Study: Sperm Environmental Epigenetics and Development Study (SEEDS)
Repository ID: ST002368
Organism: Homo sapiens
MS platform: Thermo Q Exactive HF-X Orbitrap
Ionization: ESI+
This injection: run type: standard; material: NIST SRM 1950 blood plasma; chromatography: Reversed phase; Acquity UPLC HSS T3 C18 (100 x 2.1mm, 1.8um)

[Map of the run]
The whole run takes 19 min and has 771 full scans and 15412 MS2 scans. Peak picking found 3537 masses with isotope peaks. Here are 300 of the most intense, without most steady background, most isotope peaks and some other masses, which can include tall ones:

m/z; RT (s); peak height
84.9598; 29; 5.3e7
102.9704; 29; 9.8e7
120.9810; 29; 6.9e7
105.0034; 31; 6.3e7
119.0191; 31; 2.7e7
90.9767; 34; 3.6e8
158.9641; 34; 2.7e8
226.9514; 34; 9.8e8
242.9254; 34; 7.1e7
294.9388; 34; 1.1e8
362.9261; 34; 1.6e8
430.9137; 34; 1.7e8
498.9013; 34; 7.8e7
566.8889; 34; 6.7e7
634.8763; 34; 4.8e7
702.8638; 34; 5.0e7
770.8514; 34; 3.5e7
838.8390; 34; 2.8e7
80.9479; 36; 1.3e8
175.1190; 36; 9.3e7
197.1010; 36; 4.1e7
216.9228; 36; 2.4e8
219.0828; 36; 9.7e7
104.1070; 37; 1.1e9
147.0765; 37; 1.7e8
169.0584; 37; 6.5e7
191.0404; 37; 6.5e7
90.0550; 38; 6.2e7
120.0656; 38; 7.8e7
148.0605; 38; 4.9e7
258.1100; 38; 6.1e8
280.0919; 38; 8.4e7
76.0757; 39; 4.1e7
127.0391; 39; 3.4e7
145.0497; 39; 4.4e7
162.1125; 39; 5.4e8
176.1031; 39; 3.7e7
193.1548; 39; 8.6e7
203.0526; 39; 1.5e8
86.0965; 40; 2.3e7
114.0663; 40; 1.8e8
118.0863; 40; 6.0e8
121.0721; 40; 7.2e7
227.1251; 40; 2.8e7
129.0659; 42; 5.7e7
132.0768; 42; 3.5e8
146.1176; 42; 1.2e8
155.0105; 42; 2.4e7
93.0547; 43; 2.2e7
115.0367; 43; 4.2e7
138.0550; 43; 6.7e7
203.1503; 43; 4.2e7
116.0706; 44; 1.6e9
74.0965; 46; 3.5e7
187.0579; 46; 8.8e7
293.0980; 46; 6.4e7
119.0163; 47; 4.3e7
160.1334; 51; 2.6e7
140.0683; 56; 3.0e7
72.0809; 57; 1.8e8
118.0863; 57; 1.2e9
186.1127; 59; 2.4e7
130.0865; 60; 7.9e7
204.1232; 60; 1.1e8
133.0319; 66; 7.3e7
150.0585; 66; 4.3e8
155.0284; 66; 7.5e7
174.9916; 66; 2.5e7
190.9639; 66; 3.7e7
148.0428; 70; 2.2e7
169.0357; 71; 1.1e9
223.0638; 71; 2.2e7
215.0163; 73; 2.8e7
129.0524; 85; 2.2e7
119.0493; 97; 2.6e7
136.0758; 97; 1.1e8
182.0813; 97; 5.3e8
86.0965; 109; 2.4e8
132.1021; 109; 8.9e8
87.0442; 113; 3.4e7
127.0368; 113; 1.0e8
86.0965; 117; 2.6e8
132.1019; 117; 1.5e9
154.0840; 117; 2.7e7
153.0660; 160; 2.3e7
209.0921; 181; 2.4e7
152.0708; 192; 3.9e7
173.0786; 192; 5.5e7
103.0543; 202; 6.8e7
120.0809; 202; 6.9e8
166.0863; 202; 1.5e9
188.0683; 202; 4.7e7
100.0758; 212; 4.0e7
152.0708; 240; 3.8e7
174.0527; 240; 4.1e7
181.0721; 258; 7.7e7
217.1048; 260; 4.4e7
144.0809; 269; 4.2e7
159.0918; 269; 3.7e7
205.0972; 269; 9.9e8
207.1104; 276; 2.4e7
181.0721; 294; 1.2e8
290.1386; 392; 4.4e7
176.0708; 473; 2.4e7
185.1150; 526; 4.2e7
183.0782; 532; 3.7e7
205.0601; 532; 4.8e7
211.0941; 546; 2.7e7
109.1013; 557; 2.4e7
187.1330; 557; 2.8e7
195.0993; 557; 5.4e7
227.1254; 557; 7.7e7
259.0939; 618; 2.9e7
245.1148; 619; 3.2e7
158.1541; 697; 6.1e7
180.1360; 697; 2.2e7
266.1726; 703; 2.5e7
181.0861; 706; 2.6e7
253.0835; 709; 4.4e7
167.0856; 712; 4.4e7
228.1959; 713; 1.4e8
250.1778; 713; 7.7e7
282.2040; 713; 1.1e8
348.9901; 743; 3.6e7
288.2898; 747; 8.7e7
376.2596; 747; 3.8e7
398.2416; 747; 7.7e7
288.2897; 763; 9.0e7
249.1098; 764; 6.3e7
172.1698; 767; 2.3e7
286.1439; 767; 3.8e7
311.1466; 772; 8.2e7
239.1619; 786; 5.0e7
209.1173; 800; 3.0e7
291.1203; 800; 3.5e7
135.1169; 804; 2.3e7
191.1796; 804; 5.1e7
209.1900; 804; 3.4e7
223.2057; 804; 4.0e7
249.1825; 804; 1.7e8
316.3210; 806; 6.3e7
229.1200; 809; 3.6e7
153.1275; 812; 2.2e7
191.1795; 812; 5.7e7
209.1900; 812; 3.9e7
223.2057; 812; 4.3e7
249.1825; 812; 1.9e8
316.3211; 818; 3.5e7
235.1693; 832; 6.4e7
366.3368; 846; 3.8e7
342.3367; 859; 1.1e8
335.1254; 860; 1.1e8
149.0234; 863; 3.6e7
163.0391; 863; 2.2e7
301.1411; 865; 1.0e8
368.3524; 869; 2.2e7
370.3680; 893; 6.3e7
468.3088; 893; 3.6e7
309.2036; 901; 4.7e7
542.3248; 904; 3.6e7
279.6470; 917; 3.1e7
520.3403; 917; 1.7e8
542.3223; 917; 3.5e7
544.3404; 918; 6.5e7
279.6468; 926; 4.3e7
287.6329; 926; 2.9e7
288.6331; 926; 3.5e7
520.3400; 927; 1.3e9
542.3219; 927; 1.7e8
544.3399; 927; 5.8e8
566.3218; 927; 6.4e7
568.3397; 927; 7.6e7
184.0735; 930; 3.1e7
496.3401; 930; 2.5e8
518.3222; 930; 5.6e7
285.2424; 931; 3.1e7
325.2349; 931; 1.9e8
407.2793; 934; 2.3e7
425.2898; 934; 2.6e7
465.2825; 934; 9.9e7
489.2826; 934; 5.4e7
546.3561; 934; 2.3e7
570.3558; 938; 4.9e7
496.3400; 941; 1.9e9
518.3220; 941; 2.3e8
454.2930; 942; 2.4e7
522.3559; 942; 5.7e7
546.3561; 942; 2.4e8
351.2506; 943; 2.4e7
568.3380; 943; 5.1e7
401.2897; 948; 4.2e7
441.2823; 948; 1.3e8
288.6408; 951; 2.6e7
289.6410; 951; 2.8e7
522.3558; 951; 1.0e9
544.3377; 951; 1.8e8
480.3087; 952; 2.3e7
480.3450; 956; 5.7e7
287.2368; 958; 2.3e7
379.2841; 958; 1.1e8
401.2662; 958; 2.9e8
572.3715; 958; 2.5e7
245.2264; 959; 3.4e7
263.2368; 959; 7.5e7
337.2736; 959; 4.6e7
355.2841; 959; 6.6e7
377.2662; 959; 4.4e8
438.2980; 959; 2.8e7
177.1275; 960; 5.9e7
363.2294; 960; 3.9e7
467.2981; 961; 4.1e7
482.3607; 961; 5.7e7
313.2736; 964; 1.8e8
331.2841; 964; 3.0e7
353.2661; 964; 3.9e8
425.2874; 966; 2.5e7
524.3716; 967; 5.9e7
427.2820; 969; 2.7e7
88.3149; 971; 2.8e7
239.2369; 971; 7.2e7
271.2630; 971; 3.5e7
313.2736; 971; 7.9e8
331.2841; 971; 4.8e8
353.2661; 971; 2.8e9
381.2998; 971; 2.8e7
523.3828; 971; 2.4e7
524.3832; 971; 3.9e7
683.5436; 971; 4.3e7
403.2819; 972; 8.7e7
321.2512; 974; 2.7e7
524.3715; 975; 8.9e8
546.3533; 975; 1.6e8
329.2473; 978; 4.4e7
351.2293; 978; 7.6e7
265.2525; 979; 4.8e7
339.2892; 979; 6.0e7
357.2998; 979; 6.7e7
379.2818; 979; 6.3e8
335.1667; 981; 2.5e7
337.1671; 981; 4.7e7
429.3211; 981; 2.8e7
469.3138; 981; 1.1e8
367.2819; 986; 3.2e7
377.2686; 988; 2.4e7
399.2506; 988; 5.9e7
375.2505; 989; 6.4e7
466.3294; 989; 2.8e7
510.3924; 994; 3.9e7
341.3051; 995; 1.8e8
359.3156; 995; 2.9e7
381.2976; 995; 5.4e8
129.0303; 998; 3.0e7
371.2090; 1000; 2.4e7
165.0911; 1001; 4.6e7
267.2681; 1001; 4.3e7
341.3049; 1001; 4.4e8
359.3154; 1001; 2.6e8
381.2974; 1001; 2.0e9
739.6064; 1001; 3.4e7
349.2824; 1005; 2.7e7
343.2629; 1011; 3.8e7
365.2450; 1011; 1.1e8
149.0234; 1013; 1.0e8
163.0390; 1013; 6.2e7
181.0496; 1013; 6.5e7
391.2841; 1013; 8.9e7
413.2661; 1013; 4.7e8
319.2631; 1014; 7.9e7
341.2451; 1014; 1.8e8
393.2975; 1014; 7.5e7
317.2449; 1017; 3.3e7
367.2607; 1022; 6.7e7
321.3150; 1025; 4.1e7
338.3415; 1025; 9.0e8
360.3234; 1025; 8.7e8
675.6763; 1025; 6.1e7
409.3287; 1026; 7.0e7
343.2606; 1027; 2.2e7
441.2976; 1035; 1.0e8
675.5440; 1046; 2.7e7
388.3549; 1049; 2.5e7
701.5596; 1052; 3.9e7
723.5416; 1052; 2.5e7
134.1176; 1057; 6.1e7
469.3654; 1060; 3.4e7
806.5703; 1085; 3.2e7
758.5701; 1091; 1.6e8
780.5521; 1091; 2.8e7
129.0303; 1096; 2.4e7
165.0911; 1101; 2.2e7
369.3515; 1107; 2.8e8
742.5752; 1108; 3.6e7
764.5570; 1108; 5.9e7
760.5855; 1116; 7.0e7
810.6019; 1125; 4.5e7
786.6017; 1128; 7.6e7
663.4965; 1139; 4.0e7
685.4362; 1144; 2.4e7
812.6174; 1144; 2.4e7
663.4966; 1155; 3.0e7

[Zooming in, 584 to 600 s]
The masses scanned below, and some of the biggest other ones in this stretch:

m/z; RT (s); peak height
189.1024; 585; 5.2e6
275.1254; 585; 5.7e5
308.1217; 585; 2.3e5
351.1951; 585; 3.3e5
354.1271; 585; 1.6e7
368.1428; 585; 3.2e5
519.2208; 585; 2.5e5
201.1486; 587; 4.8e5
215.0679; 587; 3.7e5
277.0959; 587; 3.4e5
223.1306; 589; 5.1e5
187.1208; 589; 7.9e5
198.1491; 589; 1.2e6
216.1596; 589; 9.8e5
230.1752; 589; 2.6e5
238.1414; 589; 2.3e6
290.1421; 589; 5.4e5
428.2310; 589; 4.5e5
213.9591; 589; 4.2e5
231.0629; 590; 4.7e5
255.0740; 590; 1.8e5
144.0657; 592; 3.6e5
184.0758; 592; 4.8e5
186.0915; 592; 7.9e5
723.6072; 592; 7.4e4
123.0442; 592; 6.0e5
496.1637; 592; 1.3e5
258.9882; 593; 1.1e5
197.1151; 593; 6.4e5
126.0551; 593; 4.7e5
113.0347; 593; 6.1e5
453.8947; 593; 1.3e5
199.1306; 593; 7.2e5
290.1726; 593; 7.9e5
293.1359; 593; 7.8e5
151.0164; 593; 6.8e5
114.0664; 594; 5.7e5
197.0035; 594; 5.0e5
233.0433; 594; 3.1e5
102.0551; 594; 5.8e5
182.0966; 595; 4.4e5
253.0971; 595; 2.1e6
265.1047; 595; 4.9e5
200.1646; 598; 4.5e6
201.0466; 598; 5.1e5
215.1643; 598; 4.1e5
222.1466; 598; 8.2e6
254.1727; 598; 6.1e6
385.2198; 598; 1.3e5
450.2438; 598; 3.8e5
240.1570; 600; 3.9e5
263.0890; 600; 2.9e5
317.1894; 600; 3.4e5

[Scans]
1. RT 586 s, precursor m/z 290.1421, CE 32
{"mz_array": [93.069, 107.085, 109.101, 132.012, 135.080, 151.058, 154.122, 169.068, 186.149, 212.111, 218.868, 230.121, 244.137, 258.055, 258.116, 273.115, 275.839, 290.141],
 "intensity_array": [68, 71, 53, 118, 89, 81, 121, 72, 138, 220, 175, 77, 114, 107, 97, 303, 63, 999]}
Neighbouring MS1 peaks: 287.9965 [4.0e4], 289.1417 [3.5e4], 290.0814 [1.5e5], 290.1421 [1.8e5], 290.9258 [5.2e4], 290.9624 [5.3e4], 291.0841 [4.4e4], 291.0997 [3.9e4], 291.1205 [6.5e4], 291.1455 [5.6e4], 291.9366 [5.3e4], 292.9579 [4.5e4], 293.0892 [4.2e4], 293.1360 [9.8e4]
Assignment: Neutral losses: NH3 to 273.115, CH4O to 258.116, CH2O2 to 244.137, C2H4O2 to 230.121. Assigned product ions: 273.115 C13H21O4S+, 244.137 C12H22NO2S+, 212.111 C11H18NOS+, 186.149 C10H20NO2+, 154.122 C9H16NO+, 132.012 C4H6NO2S+. Likely formula C13H23NO4S ([M+H]+, ion C13H24NO4S+). Class: Carboxylic acids and derivatives.
Ranked candidates for C13H23NO4S [M+H]+: COC(=O)CCCCCCCC1NC(C(=O)O)CS1 (in silico) (0.21) | not listed (0.79)

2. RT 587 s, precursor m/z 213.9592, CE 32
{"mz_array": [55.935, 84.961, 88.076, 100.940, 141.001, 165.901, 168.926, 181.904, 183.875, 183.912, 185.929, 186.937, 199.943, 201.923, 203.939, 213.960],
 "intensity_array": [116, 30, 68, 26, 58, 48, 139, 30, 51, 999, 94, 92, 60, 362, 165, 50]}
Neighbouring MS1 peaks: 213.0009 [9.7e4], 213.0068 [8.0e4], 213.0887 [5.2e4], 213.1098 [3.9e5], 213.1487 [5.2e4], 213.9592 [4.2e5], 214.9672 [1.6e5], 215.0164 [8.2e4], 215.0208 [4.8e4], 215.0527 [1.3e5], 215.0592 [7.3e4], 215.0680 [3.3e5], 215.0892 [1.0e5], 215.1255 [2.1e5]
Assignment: Reads as inorganic or metal-containing ion.

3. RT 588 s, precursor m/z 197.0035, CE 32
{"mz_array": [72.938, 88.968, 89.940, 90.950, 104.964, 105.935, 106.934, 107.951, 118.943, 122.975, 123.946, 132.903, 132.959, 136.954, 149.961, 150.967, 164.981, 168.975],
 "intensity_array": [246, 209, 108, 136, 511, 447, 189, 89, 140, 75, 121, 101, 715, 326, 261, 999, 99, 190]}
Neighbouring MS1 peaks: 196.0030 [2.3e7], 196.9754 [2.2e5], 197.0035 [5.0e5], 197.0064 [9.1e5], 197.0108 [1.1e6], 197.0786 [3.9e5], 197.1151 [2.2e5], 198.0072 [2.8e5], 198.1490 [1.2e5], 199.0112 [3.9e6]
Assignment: Reads as inorganic or metal-containing ion. The spectrum may be mixed.

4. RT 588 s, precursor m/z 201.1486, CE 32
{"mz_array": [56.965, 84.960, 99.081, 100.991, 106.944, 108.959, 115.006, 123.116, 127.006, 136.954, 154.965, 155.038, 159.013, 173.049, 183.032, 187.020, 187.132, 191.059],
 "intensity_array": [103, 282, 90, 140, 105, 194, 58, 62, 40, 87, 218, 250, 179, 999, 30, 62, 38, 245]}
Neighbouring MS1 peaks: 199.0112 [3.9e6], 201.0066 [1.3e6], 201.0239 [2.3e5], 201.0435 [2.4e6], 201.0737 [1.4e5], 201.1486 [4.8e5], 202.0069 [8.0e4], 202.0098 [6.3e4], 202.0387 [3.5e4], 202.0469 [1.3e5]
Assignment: Tentative composition C11H21O3+. The call may need more than this one scan. Some main peaks are unassigned, so the spectrum may be mixed. The spectrum may be mixed.

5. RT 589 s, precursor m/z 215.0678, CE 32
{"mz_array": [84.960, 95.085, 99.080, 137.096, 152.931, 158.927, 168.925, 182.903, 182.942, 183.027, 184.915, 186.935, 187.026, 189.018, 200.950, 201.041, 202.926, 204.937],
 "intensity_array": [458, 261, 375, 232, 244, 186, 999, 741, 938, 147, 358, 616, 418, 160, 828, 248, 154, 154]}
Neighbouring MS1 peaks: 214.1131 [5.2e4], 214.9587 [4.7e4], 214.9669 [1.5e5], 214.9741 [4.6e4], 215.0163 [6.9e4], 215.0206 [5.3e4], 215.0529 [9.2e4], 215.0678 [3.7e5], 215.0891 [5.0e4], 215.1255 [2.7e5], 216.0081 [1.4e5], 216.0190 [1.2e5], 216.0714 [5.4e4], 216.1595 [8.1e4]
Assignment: Composition C11H12NaO3+; not identified further. This ion alone may not settle the call. Some main peaks are unassigned, so the spectrum may be mixed. The spectrum may be mixed.

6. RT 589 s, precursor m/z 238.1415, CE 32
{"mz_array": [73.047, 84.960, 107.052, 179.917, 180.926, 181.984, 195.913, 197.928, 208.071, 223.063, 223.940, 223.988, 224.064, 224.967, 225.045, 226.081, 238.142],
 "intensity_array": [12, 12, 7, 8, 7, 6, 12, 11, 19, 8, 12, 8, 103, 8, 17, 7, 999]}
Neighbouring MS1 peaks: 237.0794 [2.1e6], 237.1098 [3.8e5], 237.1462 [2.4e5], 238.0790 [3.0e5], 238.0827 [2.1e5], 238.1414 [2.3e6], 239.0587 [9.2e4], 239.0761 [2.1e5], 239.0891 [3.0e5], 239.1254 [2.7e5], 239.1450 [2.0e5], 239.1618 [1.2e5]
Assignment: Composition C11H21NNaO3+; not identified further. This ion alone may not settle the call.

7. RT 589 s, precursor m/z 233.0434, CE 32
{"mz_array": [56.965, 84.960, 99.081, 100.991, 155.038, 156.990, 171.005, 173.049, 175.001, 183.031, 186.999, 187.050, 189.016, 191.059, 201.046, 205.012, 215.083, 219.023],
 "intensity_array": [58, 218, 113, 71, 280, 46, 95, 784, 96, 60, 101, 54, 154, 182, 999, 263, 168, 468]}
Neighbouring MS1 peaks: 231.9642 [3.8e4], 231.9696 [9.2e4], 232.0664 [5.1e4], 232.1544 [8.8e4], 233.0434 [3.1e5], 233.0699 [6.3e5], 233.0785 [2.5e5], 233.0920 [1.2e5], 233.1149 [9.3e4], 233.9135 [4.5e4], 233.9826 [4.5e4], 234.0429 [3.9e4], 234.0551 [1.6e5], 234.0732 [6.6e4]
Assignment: Unknown. The spectrum may be mixed.

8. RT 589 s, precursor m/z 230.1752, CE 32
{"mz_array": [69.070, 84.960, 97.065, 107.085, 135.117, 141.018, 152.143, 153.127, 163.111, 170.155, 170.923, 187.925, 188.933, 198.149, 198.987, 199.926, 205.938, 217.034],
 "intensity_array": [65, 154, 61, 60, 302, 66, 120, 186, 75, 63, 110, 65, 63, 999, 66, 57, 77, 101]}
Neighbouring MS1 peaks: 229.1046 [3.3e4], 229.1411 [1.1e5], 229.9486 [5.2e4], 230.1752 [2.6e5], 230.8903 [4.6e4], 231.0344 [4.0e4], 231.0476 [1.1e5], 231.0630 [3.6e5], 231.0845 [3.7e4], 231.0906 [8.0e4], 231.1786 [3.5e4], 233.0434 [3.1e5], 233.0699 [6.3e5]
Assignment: Composition C12H24NO3+; not identified further.

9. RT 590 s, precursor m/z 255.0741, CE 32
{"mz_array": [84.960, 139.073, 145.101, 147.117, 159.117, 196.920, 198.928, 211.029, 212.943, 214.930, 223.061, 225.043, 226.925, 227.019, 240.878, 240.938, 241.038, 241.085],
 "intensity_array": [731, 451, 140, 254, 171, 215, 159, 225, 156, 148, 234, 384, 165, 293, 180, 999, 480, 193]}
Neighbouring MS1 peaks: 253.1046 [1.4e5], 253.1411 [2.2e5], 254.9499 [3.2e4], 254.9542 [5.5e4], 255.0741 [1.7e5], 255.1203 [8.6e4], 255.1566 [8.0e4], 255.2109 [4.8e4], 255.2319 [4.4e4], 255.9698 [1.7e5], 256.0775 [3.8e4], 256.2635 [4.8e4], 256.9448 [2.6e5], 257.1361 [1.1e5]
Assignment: Unknown. The spectrum may be mixed.

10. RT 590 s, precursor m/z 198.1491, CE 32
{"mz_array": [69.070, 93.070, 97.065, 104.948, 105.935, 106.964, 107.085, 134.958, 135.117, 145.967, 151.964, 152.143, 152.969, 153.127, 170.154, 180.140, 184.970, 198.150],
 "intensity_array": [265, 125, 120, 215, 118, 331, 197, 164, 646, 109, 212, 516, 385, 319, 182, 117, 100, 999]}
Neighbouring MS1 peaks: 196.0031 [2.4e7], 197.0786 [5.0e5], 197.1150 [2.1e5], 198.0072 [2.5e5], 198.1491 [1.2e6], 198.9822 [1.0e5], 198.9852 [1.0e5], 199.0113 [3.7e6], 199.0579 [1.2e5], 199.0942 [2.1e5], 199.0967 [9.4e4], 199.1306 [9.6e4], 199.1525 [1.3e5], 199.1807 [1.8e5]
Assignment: Composition C11H20NO2+; not identified further. This ion alone may not settle the call.

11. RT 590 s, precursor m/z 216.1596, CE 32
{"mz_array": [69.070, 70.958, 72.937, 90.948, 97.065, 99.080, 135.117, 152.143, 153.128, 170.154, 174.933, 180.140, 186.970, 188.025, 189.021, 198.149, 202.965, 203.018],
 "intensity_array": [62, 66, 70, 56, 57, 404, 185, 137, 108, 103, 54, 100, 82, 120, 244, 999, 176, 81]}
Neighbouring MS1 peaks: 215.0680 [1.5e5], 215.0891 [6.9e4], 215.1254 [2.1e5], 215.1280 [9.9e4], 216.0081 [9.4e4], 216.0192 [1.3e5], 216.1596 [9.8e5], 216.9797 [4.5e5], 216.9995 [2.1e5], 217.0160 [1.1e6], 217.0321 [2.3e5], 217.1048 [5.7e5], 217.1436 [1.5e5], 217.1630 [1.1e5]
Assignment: Fragments: 198.149 C11H20NO2+, 170.154 C10H20NO+, 153.128 C10H17O+, 152.143 C10H18N+, 135.117 C10H15+, 99.080 C6H11O+. Likely formula C11H21NO3 ([M+H]+, ion C11H22NO3+).

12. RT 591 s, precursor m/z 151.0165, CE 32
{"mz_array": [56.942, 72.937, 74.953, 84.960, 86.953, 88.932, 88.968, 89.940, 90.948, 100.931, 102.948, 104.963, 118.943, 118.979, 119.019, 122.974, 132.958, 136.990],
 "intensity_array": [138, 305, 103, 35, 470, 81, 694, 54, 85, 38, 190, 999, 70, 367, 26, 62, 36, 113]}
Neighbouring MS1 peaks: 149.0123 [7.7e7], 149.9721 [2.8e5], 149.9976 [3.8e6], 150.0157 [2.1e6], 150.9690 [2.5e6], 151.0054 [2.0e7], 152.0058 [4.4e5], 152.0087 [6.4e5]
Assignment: Reads as inorganic or metal-containing ion. The spectrum may be mixed.

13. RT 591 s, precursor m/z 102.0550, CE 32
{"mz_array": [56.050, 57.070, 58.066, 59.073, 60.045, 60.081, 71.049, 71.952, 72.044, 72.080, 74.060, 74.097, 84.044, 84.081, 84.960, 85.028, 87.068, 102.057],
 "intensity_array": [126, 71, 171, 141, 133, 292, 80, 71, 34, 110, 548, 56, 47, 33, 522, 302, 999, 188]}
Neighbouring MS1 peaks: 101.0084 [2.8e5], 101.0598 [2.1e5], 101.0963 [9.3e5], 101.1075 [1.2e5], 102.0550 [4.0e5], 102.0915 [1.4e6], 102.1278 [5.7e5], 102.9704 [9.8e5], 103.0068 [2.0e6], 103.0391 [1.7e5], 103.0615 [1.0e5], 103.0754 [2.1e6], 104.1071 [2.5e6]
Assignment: Neutral losses: NH3 to 85.028, CO to 74.060. Peaks explained: 85.028 C4H5O2+, 84.044 C4H6NO+, 74.060 C3H8NO+, 60.045 C2H6NO+, 58.066 C3H8N+, 56.050 C3H6N+. Likely formula C4H7NO2 ([M+H]+, ion C4H8NO2+). The spectrum may be mixed.

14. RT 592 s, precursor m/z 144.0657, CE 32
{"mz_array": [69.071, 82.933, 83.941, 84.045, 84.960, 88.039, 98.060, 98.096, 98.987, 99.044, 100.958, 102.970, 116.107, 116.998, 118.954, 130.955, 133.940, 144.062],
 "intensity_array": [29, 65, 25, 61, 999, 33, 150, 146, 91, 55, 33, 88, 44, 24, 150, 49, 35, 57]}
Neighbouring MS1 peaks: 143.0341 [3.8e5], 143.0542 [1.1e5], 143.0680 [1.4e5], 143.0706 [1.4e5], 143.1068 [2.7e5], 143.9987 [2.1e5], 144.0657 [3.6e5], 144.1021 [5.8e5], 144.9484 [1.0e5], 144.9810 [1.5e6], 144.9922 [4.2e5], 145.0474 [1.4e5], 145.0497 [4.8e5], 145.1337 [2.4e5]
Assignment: Tentative composition C6H10NO3+. The call may need more than this one scan. Some main peaks are unassigned, so the spectrum may be mixed. The spectrum may be mixed.

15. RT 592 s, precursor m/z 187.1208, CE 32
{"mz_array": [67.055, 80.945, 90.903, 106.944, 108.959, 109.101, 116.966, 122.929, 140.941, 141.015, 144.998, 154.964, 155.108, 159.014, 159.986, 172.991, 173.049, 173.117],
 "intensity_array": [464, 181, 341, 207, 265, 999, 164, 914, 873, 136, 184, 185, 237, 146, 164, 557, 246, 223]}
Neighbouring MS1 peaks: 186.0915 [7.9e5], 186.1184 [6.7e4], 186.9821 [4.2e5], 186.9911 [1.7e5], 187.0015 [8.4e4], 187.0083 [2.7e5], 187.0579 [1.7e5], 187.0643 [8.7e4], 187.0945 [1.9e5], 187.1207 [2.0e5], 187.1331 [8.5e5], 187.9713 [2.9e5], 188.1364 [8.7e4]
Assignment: Small ions: 109.101 C8H13+, 67.055 C5H7+. The spectrum may be mixed.

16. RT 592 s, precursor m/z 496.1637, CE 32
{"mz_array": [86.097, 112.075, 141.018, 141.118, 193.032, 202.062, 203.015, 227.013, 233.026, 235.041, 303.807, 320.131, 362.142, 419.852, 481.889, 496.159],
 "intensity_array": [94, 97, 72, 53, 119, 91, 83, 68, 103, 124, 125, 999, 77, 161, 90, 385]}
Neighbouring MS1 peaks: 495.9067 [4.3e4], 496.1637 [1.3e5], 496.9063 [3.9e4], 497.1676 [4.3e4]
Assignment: Neutral losses: C6H8O6 to 320.131. Small ions: 141.018 C6H5O4+, 112.075 C6H10NO+, 86.097 C5H12N+.

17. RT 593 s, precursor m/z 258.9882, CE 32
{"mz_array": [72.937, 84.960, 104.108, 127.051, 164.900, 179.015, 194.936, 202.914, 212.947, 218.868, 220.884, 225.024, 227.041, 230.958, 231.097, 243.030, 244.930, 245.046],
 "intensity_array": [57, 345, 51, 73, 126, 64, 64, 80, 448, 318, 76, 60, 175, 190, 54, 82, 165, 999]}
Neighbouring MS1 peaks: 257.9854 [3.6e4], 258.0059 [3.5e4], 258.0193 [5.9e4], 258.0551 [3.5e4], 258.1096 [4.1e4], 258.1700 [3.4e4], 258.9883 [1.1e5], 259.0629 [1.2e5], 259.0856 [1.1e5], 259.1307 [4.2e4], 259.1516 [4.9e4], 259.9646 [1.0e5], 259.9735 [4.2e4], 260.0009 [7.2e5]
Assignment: Reads as inorganic or metal-containing ion. The spectrum may be mixed.

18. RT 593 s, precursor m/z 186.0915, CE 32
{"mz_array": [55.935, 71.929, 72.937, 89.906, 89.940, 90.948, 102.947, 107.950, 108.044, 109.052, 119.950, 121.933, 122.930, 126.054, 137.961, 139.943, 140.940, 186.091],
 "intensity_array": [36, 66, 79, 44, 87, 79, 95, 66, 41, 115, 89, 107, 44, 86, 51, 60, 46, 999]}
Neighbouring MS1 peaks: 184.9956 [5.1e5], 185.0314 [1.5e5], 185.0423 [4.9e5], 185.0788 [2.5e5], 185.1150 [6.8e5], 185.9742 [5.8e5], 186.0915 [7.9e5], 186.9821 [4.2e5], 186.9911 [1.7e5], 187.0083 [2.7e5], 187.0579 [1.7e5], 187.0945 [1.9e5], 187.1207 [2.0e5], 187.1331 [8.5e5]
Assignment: Neutral losses: C6H6 to 108.044. Tentative composition C12H12NO+. The call may need more than this one scan. The spectrum may be mixed.

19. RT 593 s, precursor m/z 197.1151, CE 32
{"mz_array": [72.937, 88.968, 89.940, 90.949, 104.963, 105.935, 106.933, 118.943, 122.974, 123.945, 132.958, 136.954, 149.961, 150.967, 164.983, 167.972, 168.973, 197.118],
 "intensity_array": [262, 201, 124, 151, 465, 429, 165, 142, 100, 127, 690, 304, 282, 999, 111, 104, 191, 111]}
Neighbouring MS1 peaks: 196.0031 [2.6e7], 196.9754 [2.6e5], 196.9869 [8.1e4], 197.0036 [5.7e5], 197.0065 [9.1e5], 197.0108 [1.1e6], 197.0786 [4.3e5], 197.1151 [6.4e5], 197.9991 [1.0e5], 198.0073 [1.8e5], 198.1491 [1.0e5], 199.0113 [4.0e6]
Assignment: Reads as inorganic or metal-containing ion. The spectrum may be mixed.

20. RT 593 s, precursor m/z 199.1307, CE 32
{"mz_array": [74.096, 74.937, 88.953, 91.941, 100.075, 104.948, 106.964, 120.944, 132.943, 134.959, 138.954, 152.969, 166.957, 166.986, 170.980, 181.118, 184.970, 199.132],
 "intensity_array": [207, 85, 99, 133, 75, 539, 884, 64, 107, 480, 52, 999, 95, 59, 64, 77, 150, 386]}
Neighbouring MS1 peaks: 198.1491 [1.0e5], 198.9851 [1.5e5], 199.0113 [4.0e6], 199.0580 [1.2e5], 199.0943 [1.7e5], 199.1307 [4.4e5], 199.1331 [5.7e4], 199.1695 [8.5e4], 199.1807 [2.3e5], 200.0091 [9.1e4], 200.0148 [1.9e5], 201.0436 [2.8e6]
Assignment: Reads as inorganic or metal-containing ion. The spectrum may be mixed.

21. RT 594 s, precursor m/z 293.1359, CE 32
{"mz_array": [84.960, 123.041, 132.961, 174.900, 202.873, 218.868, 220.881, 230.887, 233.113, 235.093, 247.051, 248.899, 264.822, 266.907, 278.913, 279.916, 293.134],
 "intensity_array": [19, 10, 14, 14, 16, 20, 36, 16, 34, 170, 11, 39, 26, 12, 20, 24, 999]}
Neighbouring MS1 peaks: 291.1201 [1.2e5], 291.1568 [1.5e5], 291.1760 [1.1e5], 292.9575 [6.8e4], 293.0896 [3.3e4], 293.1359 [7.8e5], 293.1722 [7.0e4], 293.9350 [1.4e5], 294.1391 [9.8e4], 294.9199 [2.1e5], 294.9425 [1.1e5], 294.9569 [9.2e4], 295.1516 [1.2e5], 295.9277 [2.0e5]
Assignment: Reads as inorganic or metal-containing ion. This scan alone may not settle the call.

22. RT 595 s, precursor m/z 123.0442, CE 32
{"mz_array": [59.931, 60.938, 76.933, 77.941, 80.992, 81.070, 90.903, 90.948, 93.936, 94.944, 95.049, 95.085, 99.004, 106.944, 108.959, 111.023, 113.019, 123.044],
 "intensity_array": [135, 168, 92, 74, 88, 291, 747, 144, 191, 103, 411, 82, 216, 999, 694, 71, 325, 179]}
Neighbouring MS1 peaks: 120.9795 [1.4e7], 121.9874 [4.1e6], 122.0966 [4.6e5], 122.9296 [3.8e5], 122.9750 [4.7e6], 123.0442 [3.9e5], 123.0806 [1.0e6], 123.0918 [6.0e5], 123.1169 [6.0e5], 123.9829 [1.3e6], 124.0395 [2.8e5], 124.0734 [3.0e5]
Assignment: Neutral losses: CO to 95.049. Tentative composition C7H7O2+. The call may need more than this one scan. Some main peaks are unassigned, so the spectrum may be mixed. The spectrum may be mixed.

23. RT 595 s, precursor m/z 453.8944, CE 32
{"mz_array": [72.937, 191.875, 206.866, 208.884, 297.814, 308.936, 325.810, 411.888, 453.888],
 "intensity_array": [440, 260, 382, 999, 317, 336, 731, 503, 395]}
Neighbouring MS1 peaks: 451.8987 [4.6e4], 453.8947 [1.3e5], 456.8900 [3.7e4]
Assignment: Reads as inorganic or metal-containing ion.

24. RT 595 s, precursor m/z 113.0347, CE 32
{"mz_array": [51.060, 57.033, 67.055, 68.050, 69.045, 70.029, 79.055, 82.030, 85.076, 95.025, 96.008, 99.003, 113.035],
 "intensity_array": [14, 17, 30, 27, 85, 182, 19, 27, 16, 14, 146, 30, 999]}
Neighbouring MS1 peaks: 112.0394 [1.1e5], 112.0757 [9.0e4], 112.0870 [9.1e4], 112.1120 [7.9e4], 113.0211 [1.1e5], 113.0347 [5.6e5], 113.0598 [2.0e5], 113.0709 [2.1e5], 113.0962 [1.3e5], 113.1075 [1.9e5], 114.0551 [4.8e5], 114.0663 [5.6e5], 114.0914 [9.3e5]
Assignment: Neutral losses: NH3 to 96.008, HNCO to 70.029, CO2 to 69.045. [M+H]+ of C4H4N2O2; best candidate, uncertain: Uracil, O=c1cc[nH]c(=O)[nH]1. The spectrum may be mixed.
Ranked candidates for C4H4N2O2 [M+H]+: Uracil, O=c1cc[nH]c(=O)[nH]1 (0.64) | not listed (0.36)

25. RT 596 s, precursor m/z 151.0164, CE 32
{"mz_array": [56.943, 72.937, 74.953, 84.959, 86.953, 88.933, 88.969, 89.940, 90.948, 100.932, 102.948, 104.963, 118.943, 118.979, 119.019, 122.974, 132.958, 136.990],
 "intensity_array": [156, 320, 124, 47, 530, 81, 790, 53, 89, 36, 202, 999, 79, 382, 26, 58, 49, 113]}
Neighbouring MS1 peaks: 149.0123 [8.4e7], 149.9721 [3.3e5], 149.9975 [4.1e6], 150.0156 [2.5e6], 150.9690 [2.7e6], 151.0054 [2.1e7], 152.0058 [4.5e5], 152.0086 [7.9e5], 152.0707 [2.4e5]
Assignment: Reads as inorganic or metal-containing ion. The spectrum may be mixed.

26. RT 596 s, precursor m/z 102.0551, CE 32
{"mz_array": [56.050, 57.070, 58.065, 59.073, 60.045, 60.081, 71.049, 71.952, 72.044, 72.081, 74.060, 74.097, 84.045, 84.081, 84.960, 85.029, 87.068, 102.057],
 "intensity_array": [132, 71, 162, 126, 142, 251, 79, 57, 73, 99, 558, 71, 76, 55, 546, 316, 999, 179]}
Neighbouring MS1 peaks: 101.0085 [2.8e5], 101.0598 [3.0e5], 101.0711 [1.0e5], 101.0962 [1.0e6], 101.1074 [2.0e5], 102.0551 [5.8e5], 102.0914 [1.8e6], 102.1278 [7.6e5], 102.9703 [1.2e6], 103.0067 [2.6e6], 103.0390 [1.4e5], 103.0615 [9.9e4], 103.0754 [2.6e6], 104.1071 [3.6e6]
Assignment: Neutral losses: NH3 to 85.029, CO to 74.060. Likely formula C4H7NO2 ([M+H]+, ion C4H8NO2+). The spectrum may be mixed.

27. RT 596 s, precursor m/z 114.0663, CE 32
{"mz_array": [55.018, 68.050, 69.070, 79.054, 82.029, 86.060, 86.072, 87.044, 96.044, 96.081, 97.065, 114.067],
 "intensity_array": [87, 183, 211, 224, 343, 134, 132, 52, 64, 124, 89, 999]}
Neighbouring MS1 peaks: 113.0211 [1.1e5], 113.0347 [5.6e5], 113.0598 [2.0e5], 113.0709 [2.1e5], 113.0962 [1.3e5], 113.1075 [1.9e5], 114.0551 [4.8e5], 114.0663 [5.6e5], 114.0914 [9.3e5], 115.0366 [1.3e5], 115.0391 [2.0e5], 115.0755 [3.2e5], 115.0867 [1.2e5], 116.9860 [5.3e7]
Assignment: Neutral losses: CO to 86.072. Composition C4H8N3O+; not identified further. The spectrum may be mixed.

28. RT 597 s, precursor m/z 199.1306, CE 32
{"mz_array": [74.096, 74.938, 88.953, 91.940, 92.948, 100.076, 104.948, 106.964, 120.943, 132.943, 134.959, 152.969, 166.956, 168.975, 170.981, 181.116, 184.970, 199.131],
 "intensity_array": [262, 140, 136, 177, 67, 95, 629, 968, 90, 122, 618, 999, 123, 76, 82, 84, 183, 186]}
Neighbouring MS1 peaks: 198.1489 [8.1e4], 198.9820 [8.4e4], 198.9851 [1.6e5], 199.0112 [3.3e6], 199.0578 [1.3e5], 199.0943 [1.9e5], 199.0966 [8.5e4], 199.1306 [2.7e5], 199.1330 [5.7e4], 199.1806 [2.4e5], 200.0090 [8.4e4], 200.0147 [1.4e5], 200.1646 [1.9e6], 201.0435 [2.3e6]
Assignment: Reads as inorganic or metal-containing ion. The spectrum may be mixed.

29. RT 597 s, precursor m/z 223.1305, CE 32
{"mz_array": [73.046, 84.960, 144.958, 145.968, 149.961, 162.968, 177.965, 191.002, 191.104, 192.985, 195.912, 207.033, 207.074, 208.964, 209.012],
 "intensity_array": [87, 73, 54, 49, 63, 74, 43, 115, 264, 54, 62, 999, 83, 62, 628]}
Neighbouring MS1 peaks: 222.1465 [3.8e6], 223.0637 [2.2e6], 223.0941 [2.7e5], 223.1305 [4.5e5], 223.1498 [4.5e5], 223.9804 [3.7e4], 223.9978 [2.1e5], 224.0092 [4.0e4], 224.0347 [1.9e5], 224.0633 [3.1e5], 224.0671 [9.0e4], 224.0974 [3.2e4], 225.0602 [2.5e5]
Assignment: Reads as siloxane background ion. The spectrum may be mixed.

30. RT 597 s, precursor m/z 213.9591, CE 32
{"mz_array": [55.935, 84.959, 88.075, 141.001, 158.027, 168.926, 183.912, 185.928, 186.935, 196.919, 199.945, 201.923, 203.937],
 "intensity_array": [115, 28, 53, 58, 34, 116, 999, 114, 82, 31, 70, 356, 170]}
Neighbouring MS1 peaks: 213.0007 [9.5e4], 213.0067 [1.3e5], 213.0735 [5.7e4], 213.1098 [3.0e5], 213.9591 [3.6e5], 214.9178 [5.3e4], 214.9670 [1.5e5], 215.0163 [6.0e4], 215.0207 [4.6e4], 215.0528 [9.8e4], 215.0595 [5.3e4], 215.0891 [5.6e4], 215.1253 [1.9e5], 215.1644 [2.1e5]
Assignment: Reads as inorganic or metal-containing ion.

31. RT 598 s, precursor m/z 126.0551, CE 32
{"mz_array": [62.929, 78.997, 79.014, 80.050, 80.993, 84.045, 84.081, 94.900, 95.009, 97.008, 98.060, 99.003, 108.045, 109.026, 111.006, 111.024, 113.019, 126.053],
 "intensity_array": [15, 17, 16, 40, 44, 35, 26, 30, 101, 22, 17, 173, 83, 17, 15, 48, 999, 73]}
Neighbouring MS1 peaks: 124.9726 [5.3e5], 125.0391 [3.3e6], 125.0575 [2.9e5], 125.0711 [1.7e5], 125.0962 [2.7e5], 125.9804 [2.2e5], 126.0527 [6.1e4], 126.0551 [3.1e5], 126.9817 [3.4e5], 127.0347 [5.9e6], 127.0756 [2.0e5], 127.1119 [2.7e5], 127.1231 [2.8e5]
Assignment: Tentative composition C6H8NO2+. Some main peaks are unassigned, so the spectrum may be mixed. The spectrum may be mixed.

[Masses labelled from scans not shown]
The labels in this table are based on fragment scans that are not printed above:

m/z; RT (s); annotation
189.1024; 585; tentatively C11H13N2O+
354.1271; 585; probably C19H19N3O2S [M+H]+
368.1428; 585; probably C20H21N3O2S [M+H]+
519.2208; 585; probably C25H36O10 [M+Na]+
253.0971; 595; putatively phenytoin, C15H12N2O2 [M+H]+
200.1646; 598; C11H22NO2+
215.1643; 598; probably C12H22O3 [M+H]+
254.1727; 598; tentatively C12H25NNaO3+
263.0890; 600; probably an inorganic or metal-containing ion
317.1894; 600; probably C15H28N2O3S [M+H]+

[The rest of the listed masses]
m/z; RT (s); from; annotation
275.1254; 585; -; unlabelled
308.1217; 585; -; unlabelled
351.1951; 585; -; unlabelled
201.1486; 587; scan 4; tentatively C11H21O3+ (the spectrum may be mixed)
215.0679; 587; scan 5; probably C11H12NaO3+ (the spectrum may be mixed)
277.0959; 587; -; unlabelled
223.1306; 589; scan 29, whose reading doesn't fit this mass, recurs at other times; unlabelled (perhaps background, or a peak's tail)
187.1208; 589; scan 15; unlabelled
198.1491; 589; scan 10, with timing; probably [M+H-H2O]+ of the molecule that gives 216.1596 (C11H21NO3)
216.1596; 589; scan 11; probably C11H21NO3 [M+H]+
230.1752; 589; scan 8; C12H24NO3+
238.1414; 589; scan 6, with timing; probably [M+Na]+ of the molecule that gives 216.1596 (C11H21NO3)
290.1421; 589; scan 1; probably C13H23NO4S [M+H]+
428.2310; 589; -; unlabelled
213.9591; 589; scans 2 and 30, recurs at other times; probably an inorganic or metal-containing ion (perhaps background, or a peak's tail)
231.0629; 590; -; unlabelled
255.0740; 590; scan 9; unlabelled
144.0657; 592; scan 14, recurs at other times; tentatively C6H10NO3+ (the spectrum may be mixed) (perhaps background, or a peak's tail)
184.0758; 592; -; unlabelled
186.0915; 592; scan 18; tentatively C12H12NO+ (the spectrum may be mixed)
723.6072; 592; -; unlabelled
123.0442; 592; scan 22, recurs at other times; tentatively C7H7O2+ (the spectrum may be mixed) (perhaps background, or a peak's tail)
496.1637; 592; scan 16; unlabelled
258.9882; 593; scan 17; probably an inorganic or metal-containing ion
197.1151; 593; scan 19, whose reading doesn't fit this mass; unlabelled
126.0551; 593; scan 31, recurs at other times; tentatively C6H8NO2+ (the spectrum may be mixed) (perhaps background, or a peak's tail)
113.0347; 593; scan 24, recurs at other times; tentatively Uracil, C4H4N2O2 [M+H]+ (the spectrum may be mixed) (perhaps background, or a peak's tail)
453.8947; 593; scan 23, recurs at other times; probably an inorganic or metal-containing ion (perhaps background, or a peak's tail)
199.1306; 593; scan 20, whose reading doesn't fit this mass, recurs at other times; unlabelled (perhaps background, or a peak's tail)
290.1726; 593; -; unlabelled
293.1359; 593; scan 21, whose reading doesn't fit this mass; unlabelled
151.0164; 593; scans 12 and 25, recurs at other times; probably an inorganic or metal-containing ion (perhaps background, or a peak's tail)
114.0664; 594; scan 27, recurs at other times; probably C4H8N3O+ (the spectrum may be mixed) (perhaps background, or a peak's tail)
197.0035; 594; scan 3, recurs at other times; probably an inorganic or metal-containing ion (perhaps background, or a peak's tail)
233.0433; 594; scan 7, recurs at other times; unlabelled (perhaps background, or a peak's tail)
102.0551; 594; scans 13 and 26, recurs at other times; probably C4H7NO2 [M+H]+ (the spectrum may be mixed) (perhaps background, or a peak's tail)
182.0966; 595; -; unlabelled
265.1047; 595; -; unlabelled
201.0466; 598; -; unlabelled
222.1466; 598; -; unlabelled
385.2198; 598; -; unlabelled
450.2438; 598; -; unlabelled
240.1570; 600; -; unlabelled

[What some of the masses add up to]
- At 589 s, 3 masses probably come from one molecule, C11H21NO3: 216.1596 [M+H]+, 238.1414 [M+Na]+ and 198.1491 [M+H-H2O]+.